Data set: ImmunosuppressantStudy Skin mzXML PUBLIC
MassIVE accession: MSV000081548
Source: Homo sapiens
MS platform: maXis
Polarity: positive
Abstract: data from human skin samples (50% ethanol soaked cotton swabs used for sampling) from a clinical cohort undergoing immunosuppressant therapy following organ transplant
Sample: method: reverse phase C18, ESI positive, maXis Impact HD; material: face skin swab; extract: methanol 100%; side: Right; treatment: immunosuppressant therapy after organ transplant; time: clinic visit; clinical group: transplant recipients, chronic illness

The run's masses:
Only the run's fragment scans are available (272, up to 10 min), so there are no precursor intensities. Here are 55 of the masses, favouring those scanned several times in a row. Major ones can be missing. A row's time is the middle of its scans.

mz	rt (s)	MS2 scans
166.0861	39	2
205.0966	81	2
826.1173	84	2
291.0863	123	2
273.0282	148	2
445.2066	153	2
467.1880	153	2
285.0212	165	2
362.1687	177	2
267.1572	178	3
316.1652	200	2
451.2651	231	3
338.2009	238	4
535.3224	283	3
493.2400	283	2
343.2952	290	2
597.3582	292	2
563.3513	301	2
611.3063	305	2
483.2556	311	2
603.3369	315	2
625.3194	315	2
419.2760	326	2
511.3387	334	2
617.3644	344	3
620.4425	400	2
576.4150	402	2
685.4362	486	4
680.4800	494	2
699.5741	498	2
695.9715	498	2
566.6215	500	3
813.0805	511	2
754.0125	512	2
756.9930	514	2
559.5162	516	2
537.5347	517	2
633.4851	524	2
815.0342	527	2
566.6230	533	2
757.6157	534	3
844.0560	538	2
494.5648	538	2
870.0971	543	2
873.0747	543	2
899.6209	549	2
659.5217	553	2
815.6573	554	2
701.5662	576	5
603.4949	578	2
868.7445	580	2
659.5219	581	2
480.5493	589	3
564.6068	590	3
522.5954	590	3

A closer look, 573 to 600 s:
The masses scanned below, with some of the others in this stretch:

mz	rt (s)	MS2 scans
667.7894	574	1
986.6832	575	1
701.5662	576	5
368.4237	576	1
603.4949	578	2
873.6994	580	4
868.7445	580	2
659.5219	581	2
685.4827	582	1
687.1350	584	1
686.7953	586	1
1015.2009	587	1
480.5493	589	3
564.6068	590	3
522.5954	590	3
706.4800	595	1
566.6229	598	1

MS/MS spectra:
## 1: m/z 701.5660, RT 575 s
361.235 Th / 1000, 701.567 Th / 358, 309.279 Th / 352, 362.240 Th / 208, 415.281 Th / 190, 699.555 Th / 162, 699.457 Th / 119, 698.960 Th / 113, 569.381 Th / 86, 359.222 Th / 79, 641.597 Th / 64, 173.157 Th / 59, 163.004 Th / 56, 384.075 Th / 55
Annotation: Ranked ion formulas (unconfirmed): C39H77N2O8+ 0.11.

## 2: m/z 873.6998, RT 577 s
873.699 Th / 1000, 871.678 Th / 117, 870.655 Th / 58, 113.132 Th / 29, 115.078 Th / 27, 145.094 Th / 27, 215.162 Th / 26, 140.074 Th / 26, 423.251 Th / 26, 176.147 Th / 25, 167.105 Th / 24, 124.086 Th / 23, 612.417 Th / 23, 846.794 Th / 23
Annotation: By mass alone: 113.132 C8H17+.

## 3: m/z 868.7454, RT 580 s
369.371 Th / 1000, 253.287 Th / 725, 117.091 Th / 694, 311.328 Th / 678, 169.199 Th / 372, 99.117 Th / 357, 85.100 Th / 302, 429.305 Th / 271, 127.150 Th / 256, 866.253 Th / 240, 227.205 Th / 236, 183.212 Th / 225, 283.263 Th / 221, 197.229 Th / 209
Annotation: By mass alone: 117.091 C6H13O2+, 99.117 C7H15+.

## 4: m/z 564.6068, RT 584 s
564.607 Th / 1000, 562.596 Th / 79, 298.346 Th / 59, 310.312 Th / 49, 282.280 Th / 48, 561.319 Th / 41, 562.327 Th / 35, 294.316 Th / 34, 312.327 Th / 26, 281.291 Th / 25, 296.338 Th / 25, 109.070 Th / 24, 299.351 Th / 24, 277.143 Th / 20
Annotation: Ion formula probably C38H78NO+.

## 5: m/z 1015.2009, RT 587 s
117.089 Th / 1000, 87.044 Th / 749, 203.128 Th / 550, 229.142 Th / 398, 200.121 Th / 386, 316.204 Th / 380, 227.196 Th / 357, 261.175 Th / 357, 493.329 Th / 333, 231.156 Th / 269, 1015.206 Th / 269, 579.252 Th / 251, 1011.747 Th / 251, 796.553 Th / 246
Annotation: By mass alone: 87.044 C4H7O2+.

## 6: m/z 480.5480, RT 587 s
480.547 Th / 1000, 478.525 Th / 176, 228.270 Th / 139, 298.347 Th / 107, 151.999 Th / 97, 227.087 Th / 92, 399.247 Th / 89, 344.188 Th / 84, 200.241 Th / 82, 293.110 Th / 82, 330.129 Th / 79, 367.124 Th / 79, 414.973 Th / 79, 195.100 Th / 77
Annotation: Ion formula probably C33H70N+. A better scan would help confirm this.

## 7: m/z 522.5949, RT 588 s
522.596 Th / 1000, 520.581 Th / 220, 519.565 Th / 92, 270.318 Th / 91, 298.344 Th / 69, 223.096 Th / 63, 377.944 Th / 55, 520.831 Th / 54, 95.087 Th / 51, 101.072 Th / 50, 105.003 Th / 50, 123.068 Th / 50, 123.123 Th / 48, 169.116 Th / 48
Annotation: The ion is C36H76N+. A better scan would help confirm this.

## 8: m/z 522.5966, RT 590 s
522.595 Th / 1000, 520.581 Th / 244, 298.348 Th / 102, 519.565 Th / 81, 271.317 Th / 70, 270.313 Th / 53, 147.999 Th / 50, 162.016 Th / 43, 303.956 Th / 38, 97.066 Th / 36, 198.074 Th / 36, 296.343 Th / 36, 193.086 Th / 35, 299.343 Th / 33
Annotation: Ion formula probably C36H76N+.

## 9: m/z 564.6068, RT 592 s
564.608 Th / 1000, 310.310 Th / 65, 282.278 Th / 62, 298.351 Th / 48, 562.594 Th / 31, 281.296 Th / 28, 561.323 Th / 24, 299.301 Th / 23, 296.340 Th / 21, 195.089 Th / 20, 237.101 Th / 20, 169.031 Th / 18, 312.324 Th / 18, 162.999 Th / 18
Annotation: Ion formula probably C38H78NO+.

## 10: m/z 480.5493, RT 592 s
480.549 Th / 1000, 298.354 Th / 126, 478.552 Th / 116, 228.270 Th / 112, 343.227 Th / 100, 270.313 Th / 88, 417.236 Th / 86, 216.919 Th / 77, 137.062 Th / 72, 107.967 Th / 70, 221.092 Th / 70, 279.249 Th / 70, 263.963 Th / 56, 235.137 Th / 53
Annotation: Ion formula probably C33H70N+.

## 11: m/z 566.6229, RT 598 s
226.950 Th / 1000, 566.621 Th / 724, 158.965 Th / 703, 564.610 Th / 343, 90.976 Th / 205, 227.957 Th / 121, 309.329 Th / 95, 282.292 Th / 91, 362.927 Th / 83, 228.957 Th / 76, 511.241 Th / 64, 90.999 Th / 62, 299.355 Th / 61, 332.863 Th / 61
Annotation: Ion formula probably C38H80NO+. A better scan would help confirm this. Much of the strong signal is not assigned to this ion.

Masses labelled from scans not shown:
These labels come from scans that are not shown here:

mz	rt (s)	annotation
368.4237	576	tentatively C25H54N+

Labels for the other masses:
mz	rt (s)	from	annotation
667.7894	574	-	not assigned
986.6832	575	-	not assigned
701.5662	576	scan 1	not assigned
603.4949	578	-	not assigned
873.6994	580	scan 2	not assigned
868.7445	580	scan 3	not assigned
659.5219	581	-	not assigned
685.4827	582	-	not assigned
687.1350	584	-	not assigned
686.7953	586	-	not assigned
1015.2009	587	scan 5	not assigned
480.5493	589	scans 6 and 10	tentatively C33H70N+
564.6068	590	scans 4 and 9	tentatively C38H78NO+
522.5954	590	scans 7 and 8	probably C36H76N+
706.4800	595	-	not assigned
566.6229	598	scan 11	tentatively C38H80NO+ (the spectrum may be mixed)